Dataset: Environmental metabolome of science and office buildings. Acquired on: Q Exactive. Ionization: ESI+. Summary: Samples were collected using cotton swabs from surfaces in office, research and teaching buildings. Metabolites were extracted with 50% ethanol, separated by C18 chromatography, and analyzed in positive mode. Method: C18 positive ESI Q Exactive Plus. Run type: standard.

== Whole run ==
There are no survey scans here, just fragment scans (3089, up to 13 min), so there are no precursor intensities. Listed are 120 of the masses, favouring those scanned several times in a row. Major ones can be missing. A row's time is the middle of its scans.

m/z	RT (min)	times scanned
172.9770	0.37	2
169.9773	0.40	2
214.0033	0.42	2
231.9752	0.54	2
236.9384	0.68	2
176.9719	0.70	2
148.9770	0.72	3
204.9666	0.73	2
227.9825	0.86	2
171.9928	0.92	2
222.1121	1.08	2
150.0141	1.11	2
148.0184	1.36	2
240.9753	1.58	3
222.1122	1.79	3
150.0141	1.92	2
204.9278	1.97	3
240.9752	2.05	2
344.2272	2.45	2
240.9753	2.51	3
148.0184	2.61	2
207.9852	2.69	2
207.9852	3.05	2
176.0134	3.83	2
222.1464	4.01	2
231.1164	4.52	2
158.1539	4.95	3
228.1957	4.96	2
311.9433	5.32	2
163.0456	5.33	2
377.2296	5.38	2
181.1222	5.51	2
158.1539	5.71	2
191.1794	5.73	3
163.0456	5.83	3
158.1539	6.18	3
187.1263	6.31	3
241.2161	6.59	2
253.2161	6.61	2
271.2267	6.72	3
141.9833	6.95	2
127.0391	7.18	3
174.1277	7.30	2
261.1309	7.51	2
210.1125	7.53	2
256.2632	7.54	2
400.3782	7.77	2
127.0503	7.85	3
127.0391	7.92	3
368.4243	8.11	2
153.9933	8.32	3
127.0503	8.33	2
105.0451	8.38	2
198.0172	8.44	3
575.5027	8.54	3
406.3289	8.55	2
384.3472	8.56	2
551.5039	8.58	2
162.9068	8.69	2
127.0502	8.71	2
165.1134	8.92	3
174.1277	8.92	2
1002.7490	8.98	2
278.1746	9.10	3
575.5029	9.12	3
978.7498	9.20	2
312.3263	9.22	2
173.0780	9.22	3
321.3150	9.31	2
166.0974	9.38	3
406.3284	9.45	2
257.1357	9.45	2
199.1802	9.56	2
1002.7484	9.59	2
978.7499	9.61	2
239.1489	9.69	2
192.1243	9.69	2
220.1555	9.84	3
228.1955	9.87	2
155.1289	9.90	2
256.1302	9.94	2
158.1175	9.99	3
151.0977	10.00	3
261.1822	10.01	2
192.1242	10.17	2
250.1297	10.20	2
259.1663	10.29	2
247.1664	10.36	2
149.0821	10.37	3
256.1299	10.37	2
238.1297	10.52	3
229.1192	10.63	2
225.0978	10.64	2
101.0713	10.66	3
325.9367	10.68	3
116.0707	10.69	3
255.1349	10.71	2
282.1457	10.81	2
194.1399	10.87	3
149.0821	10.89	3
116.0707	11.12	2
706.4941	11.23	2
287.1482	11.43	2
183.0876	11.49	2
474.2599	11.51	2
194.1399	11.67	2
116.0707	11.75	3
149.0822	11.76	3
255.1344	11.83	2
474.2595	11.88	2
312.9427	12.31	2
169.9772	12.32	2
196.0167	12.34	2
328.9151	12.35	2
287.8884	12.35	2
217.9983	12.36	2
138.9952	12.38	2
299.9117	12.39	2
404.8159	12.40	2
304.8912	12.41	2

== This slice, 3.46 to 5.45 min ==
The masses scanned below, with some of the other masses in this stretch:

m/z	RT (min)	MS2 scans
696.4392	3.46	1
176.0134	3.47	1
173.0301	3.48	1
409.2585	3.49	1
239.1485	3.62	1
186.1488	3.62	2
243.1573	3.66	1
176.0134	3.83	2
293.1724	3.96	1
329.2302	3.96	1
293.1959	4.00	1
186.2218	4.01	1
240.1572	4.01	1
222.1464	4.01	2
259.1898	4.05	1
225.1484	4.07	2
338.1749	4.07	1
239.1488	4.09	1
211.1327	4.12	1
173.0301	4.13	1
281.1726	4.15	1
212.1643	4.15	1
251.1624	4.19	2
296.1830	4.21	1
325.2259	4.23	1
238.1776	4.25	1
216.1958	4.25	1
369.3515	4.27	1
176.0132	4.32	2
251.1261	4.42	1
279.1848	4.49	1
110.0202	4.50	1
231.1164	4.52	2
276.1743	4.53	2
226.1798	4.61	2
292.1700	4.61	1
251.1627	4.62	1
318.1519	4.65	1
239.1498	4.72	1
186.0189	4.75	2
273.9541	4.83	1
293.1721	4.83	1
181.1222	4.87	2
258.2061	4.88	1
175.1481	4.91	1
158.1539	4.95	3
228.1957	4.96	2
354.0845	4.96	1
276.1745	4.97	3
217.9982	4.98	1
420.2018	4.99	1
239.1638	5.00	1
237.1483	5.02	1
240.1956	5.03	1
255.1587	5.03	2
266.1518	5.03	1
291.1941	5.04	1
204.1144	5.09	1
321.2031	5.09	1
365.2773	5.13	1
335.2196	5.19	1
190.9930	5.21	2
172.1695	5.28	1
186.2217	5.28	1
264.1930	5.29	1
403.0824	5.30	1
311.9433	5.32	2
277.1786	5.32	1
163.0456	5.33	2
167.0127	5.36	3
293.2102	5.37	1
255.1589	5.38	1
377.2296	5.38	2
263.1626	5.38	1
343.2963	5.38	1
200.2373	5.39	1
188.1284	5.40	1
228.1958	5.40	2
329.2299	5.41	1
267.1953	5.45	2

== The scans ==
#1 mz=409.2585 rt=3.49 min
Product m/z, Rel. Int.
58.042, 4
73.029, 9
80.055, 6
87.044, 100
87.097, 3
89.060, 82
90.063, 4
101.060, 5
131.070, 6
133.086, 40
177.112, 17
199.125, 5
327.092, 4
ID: Formula candidates: C23H37O6+, score 0.89. Assuming C23H37O6+: peaks explained: 131.070 C6H11O3+, 101.060 C5H9O2+, 87.044 C4H7O2+, 73.029 C3H5O2+.

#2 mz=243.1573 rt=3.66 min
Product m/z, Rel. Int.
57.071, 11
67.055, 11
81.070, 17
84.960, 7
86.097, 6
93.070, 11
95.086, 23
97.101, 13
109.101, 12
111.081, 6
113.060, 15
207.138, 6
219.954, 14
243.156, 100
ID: Mass differences fit 2 H2O to 207.138. By mass alone: 113.060 C6H9O2+, 111.081 C7H11O+, 97.101 C7H13+, 86.097 C5H12N+, 57.071 C4H9+.

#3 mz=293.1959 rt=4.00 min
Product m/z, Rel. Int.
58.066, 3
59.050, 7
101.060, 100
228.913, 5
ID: The ion is C14H29O6+.
Peak formulas, by exact mass: 101.060: C5H9O2+ | 59.050: C3H7O+

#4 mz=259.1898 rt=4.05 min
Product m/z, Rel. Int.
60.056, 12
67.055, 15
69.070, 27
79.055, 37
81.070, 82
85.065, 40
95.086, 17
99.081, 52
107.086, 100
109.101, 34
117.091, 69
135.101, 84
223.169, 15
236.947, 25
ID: Ion C14H27O4+, likely [M+H]+ of C14H26O4; structure open.
Peak formulas, by exact mass: 223.169: C14H23O2+ (loss of 2 H2O) | 135.101: C6H15O3+ | 117.091: C6H13O2+ | 109.101: C8H13+ | 107.086: C8H11+ | 99.081: C6H11O+ | 95.086: C7H11+ | 85.065: C5H9O+ | 81.070: C6H9+ | 79.055: C6H7+ | 69.070: C5H9+ | 67.055: C5H7+

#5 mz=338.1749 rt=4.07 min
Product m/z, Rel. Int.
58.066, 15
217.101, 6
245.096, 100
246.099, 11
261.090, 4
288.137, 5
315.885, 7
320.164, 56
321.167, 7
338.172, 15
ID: Ion formula probably C21H24NO3+.
Peak formulas, by exact mass: 338.172: precursor | 320.164: C21H22NO2+ (loss of H2O) | 261.090: C18H13O2+ | 245.096: C18H13O+ | 217.101: C17H13+ | 58.066: C3H8N+

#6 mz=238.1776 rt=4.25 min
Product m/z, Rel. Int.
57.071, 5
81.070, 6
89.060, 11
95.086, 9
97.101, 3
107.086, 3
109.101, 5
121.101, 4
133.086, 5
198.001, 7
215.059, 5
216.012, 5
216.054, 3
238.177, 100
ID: The ion is C12H25NNaO2+. Another ion of the same compound would help confirm this.
Peak formulas, by exact mass: 238.177: precursor | 121.101: C9H13+ | 109.101: C8H13+ | 107.086: C8H11+ | 97.101: C7H13+ | 95.086: C7H11+ | 81.070: C6H9+ | 57.071: C4H9+

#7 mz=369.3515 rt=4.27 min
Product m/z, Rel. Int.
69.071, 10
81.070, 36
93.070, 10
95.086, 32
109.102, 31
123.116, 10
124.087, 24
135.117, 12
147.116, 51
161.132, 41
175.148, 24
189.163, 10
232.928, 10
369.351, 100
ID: [M+H-2H2O]+ of C27H48O2; a weak lead is 5-beta-cholestan-3-beta,6-beta-diol, CC(C)CCCC(C)C1CCC2C3CC(O)C4CC(O)CCC4(C)C3CCC12C or something close to it. Likely class: Steroids and steroid derivatives.
Peak formulas, by exact mass: 369.351: precursor | 189.163: C14H21+ | 175.148: C13H19+ | 161.132: C12H17+ | 147.116: C11H15+ | 135.117: C10H15+ | 123.116: C9H15+ | 109.102: C8H13+ | 95.086: C7H11+ | 93.070: C7H9+ | 81.070: C6H9+ | 69.071: C5H9+

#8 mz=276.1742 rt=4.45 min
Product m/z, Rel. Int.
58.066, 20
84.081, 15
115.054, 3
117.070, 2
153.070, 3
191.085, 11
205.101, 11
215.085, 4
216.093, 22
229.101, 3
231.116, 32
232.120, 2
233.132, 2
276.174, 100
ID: Ion C20H22N+, likely [M+H]+ of C20H21N; structure open. Likely class: Dibenzocycloheptenes.
Peak formulas, by exact mass: 276.174: precursor | 233.132: C18H17+ (loss of C2H5N) | 231.116: C18H15+ (loss of C2H7N) | 216.093: C17H12+• | 205.101: C16H13+ (loss of C4H9N) | 191.085: C15H11+ (loss of C5H11N) | 153.070: C12H9+ | 117.070: C9H9+ | 115.054: C9H7+ | 84.081: C5H10N+ | 58.066: C3H8N+
Chance of each structure for C20H21N [M+H]+: 0.47 cyclobenzaprine, CN(C)CCC=C1c2ccccc2C=Cc2ccccc21 | 0.06 CN(C)CCC=C1C=c2ccccc2=Cc2ccccc21 | 0.47 none of these

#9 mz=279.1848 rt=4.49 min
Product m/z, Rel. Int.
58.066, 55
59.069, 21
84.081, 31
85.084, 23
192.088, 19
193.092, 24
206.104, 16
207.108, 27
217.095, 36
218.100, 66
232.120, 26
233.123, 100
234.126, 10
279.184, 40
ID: By mass alone: 84.081 C5H10N+, 58.066 C3H8N+.

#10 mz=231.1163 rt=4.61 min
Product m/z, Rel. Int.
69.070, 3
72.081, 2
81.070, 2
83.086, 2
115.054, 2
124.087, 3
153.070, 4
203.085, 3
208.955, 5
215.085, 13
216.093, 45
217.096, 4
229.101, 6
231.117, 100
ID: The ion is C18H15+.
Peak formulas, by exact mass: 231.117: precursor | 216.093: C17H12+• | 215.085: C17H11+ (loss of CH4) | 203.085: C16H11+ (loss of C2H4) | 153.070: C12H9+ (loss of C6H6) | 115.054: C9H7+

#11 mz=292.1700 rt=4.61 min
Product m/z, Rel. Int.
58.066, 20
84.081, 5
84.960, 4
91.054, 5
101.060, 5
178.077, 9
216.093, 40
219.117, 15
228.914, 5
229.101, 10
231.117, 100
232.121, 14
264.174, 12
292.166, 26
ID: Ion C20H22NO+, likely [M+H]+ of C20H21NO; structure open. Likely class: Dibenzocycloheptenes.
Peak formulas, by exact mass: 264.174: C19H22N+ (loss of CO) | 231.117: C18H15+ (loss of C2H7NO) | 229.101: C18H13+ | 219.117: C17H15+ (loss of C3H7NO) | 216.093: C17H12+• | 91.054: C7H7+ | 84.081: C5H10N+ | 58.066: C3H8N+
Chance of each structure for C20H21NO [M+H]+: 0.44 Cyclobenzaprine N-Oxide, C[N+](C)([O-])CCC=C1c2ccccc2C=Cc2ccccc21 | 0.06 CN(CO)CCC=C1c2ccccc2C=Cc2ccccc21 | 0.50 none of these

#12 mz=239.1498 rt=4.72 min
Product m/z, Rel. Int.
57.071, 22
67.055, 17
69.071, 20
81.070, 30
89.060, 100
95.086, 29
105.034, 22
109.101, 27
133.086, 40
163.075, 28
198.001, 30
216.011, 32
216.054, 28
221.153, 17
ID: [M+H]+ of C10H22O6; best candidate, uncertain: pentaethylene glycol, OCCOCCOCCOCCOCCO.
Peak formulas, by exact mass: 133.086: C6H13O3+ | 109.101: C8H13+ | 105.034: C7H5O+ | 95.086: C7H11+ | 89.060: C4H9O2+ | 81.070: C6H9+ | 69.071: C5H9+ | 67.055: C5H7+ | 57.071: C4H9+
Chance of each structure for C10H22O6 [M+H]+: 0.64 pentaethylene glycol, OCCOCCOCCOCCOCCO | 0.36 none of these

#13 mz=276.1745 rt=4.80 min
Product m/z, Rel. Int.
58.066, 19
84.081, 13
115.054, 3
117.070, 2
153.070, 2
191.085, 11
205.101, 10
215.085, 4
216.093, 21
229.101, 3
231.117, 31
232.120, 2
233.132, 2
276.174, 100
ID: Ion C20H22N+, likely [M+H]+ of C20H21N; structure open. Likely class: Dibenzocycloheptenes.
Peak formulas, by exact mass: 276.174: precursor | 233.132: C18H17+ (loss of C2H5N) | 231.117: C18H15+ (loss of C2H7N) | 216.093: C17H12+• | 205.101: C16H13+ (loss of C4H9N) | 191.085: C15H11+ (loss of C5H11N) | 153.070: C12H9+ | 117.070: C9H9+ | 115.054: C9H7+ | 84.081: C5H10N+ | 58.066: C3H8N+
Chance of each structure for C20H21N [M+H]+: 0.47 cyclobenzaprine, CN(C)CCC=C1c2ccccc2C=Cc2ccccc21 | 0.06 CN(C)CCC=C1C=c2ccccc2=Cc2ccccc21 | 0.47 none of these

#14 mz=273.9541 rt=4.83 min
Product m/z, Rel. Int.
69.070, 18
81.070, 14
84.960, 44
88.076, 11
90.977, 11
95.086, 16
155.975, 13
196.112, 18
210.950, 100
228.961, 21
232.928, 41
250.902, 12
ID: Reads as inorganic or metal-containing ion.

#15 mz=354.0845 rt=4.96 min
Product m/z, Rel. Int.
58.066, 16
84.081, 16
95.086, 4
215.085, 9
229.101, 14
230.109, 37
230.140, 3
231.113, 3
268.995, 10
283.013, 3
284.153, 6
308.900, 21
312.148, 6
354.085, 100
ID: Ion formula probably C20H21BrN+.
Peak formulas, by exact mass: 354.085: precursor | 283.013: C16H12Br+ (loss of C4H9N) | 230.109: C18H14+• | 95.086: C7H11+ | 84.081: C5H10N+ | 58.066: C3H8N+
Chance of each structure for C20H20BrN [M+H]+: 0.17 CN(C)CCC=C1c2ccccc2C=C(Br)c2ccccc21 | 0.06 CN(CBr)CCC=C1c2ccccc2C=Cc2ccccc21 | 0.04 6-bromo-N,N-dimethyl-1,2,3,4-tetrahydrochrysen-3-amine, CN(C)C1CCc2ccc3c(cc(Br)c4ccccc43)c2C1 | 0.73 none of these

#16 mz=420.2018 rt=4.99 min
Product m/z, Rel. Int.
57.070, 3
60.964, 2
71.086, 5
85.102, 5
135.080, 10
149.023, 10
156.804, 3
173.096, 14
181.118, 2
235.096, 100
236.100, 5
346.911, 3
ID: Ion C22H30NO7+, likely [M+NH4]+ of C22H26O7; structure open. Likely class: Benzene and substituted derivatives.
Peak formulas, by exact mass: 235.096: C13H15O4+ | 173.096: C12H13O+ | 149.023: C8H5O3+ | 135.080: C9H11O+ | 85.102: C6H13+ | 71.086: C5H11+
Chance of each structure for C22H26O7 [M+NH4]+: 0.21 CC(C)(c1ccc(OCC(O)CO)cc1)c1ccc(OCC2COC(=O)O2)cc1 (in silico) | 0.79 none of these

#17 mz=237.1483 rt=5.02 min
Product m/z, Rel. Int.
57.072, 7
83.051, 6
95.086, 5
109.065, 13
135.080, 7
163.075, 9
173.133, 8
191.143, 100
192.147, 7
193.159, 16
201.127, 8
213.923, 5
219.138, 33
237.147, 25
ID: Level 3: related to the [M+H]+ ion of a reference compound, CC(C(=O)O)=C1CCC2(C)CCC(O)C(C)C2C1=O, with -CH2O (-30.0106 Da). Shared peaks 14, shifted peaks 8. Ion C14H21O3+, neutral C14H20O3. The formula is firmer than the structure.
Peak formulas, by exact mass: 237.147: precursor | 219.138: C14H19O2+ (loss of H2O) | 201.127: C14H17O+ (loss of 2 H2O) | 193.159: C13H21O+ (loss of CO2) | 191.143: C13H19O+ (loss of CH2O2) | 173.133: C13H17+ (loss of CH2O2 + H2O) | 109.065: C7H9O+ | 95.086: C7H11+

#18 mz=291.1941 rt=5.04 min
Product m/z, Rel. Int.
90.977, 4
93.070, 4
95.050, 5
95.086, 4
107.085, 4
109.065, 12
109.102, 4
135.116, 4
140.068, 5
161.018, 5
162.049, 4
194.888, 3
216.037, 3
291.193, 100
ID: By mass alone: 109.102 C8H13+, 109.065 C7H9O+, 107.085 C8H11+, 95.086 C7H11+, 95.050 C6H7O+, 93.070 C7H9+.

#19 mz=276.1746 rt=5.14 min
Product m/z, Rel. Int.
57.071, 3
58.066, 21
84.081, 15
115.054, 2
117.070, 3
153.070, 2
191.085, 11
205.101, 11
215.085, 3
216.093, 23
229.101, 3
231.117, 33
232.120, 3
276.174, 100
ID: [M+H]+ of C20H21N, probably cyclobenzaprine, CN(C)CCC=C1c2ccccc2C=Cc2ccccc21. Likely class: Dibenzocycloheptenes.
Peak formulas, by exact mass: 276.174: precursor | 231.117: C18H15+ (loss of C2H7N) | 216.093: C17H12+• | 205.101: C16H13+ (*C=C1c2ccccc2C=Cc2ccccc21) | 191.085: C15H11+ (loss of C5H11N) | 153.070: C12H9+ | 117.070: C9H9+ | 115.054: C9H7+ | 84.081: C5H10N+ | 58.066: C3H8N+ dimethyliminium | 57.071: C4H9+
Chance of each structure for C20H21N [M+H]+: 0.75 cyclobenzaprine, CN(C)CCC=C1c2ccccc2C=Cc2ccccc21 | 0.25 none of these

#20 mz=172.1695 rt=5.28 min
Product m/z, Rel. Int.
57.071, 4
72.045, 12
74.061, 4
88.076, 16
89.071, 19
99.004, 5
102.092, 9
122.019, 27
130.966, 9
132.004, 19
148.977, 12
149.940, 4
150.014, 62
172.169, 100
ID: The ion is C10H22NO+.

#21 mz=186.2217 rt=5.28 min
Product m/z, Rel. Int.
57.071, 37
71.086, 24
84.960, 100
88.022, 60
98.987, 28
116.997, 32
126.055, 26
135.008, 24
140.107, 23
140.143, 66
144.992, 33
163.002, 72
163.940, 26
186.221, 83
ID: Ion formula probably C12H28N+. Some main peaks are unassigned, so the spectrum may be mixed.

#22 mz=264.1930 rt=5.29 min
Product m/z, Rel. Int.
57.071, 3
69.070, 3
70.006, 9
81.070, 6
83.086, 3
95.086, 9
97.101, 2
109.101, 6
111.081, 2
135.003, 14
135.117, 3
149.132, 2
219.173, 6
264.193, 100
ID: Ion formula probably C14H27NNaO2+.
Peak formulas, by exact mass: 264.193: precursor | 149.132: C11H17+ | 135.117: C10H15+ | 111.081: C7H11O+ | 109.101: C8H13+ | 97.101: C7H13+ | 95.086: C7H11+ | 83.086: C6H11+ | 81.070: C6H9+ | 69.070: C5H9+ | 57.071: C4H9+

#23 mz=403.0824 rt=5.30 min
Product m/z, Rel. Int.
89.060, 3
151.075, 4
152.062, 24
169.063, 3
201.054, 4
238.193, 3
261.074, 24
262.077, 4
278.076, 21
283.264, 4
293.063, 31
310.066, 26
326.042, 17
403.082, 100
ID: [M+H]+ of C24H18O2S2; best candidate, uncertain: 1-(benzenesulfinyl)-4-[4-(benzenesulfinyl)phenyl]benzene, O=S(c1ccccc1)c1ccc(-c2ccc(S(=O)c3ccccc3)cc2)cc1. Likely class: Benzene and substituted derivatives.
Peak formulas, by exact mass: 403.082: precursor | 326.042: C18H14O2S2+• | 293.063: C18H13O2S+ | 278.076: C18H14OS+• | 261.074: C18H13S+ | 152.062: C12H8+• | 151.075: C9H11O2+
Chance of each structure for C24H18O2S2 [M+H]+: 0.54 1-(benzenesulfinyl)-4-[4-(benzenesulfinyl)phenyl]benzene, O=S(c1ccccc1)c1ccc(-c2ccc(S(=O)c3ccccc3)cc2)cc1 | 0.10 1-[4-(benzenesulfonyl)phenyl]-4-phenylsulfanylbenzene, O=S(=O)(c1ccccc1)c1ccc(-c2ccc(Sc3ccccc3)cc2)cc1 | 0.36 none of these

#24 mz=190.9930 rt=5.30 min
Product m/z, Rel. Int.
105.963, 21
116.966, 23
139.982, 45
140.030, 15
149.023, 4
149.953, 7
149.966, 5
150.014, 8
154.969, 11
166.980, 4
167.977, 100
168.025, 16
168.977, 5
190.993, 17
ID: Reads as inorganic or metal-containing ion.

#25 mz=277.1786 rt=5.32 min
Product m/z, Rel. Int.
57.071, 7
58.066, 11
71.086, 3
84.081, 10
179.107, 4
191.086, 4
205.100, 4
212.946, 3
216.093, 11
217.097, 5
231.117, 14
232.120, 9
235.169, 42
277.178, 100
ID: Ion formula probably C20H22N+. Likely class: Dibenzocycloheptenes. The selected precursor is its M+1 isotope peak.

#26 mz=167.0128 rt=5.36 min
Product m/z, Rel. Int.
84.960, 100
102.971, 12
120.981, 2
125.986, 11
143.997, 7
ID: Reads as inorganic or metal-containing ion.

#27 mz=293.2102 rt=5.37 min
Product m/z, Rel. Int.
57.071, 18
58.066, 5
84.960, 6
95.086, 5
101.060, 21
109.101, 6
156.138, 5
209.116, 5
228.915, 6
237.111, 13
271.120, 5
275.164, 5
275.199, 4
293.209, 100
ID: Mass differences fit H2O to 275.199. By mass alone: 109.101 C8H13+, 101.060 C5H9O2+, 95.086 C7H11+, 58.066 C3H8N+.

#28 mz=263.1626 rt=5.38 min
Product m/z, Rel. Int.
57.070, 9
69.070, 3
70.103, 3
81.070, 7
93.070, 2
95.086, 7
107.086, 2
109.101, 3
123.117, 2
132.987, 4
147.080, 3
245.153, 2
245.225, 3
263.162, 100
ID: Ion formula probably C14H24NaO3+. Another ion of the same compound would help confirm this.
Peak formulas, by exact mass: 263.162: precursor | 123.117: C9H15+ | 109.101: C8H13+ | 107.086: C8H11+ | 95.086: C7H11+ | 93.070: C7H9+ | 81.070: C6H9+ | 69.070: C5H9+ | 57.070: C4H9+

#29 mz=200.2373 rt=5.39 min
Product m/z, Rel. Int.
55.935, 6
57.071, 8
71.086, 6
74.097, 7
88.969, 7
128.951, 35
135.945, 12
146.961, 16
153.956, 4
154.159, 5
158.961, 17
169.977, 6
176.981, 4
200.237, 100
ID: Ion formula probably C13H30N+. This scan alone may not settle the call.

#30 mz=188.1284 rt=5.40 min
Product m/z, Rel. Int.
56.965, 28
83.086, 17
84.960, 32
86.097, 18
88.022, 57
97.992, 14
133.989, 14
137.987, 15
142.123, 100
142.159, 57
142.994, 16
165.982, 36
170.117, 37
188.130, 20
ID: Ion C9H18NO3+, likely [M+H]+ of C9H17NO3; structure open. Some main peaks are unassigned, so the spectrum may be mixed.

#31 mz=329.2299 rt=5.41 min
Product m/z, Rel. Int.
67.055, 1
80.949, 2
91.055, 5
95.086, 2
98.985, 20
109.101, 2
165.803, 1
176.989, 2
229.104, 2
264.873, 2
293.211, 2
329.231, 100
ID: Ion formula probably C16H34NaO5+. Another ion of the same compound would help confirm this.

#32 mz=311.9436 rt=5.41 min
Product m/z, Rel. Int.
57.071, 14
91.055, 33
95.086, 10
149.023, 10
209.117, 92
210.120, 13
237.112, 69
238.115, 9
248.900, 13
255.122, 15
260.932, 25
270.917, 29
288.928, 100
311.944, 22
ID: Reads as inorganic or metal-containing ion. This scan alone may not settle the call.

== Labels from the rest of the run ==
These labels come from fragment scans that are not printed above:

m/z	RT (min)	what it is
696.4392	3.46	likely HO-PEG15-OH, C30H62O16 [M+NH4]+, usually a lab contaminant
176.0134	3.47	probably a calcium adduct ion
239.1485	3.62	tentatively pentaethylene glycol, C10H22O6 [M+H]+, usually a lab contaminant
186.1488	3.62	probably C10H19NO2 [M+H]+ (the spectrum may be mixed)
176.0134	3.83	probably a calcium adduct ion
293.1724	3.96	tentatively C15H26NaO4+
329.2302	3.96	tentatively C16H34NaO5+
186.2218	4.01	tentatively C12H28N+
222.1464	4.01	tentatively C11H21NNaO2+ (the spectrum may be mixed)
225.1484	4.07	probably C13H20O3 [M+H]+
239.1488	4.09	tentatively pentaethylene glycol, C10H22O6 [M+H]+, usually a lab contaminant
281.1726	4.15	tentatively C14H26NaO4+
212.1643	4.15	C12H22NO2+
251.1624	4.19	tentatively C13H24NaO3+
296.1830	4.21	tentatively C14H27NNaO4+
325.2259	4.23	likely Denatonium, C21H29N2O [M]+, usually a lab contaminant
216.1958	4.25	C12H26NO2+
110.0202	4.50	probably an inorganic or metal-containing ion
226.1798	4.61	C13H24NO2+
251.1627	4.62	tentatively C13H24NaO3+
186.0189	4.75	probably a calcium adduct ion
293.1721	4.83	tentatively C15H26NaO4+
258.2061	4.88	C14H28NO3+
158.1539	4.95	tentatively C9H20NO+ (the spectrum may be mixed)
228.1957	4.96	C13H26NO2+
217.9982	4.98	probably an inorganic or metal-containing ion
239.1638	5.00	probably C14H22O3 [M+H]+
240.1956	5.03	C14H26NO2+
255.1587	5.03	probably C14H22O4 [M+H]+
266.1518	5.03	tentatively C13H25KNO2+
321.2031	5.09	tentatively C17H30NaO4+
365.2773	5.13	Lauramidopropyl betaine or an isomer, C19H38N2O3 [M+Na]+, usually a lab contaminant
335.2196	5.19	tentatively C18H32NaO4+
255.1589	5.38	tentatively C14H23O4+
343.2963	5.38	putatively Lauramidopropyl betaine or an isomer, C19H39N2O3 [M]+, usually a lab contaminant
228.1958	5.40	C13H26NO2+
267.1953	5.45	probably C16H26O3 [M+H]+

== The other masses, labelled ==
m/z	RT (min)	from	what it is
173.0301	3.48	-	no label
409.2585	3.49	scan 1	no label
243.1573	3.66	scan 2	no label
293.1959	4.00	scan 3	C14H29O6+
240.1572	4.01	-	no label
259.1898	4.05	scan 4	probably C14H26O4 [M+H]+
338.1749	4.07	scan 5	tentatively C21H24NO3+
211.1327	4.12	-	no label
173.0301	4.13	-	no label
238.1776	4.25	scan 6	probably C12H25NNaO2+
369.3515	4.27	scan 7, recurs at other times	tentatively 5-beta-cholestan-3-beta,6-beta-diol or an isomer, C27H48O2 [M+H-2H2O]+ (perhaps background, or a peak's tail)
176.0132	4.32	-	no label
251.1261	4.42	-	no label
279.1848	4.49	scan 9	no label
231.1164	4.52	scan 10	C18H15+
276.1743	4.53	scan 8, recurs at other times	probably C20H21N [M+H]+ (perhaps background, or a peak's tail)
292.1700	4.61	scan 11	probably C20H21NO [M+H]+
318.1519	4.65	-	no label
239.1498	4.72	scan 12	tentatively pentaethylene glycol, C10H22O6 [M+H]+, usually a lab contaminant
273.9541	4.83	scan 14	probably an inorganic or metal-containing ion
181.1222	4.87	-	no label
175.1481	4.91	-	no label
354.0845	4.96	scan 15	tentatively C20H21BrN+
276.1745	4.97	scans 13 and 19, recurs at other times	likely cyclobenzaprine, C20H21N [M+H]+ (perhaps background, or a peak's tail)
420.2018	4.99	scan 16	probably C22H26O7 [M+NH4]+
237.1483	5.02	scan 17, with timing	probably [M+H-H2O]+ of the molecule that gives 255.1587 (C14H22O4)
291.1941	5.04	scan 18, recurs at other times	no label (perhaps background, or a peak's tail)
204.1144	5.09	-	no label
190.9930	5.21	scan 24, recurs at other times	probably an inorganic or metal-containing ion (perhaps background, or a peak's tail)
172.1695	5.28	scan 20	probably C10H22NO+
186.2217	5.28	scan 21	tentatively C12H28N+ (the spectrum may be mixed)
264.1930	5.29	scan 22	tentatively C14H27NNaO2+
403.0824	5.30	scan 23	tentatively 1-(benzenesulfinyl)-4-[4-(benzenesulfinyl)phenyl]benzene, C24H18O2S2 [M+H]+, usually a lab contaminant
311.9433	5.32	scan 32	probably an inorganic or metal-containing ion
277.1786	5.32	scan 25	perhaps an isotope peak of C20H22N+
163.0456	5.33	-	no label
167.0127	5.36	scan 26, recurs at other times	probably an inorganic or metal-containing ion (perhaps background, or a peak's tail)
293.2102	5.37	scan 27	no label
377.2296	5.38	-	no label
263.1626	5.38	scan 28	tentatively C14H24NaO3+
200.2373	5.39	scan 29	tentatively C13H30N+
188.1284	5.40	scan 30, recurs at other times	probably C9H17NO3 [M+H]+ (the spectrum may be mixed) (perhaps background, or a peak's tail)
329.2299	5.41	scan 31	tentatively C16H34NaO5+

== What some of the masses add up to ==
- At 5.03 min, 2 masses probably come from one molecule, C14H22O4: 255.1587 [M+H]+ and 237.1483 [M+H-H2O]+.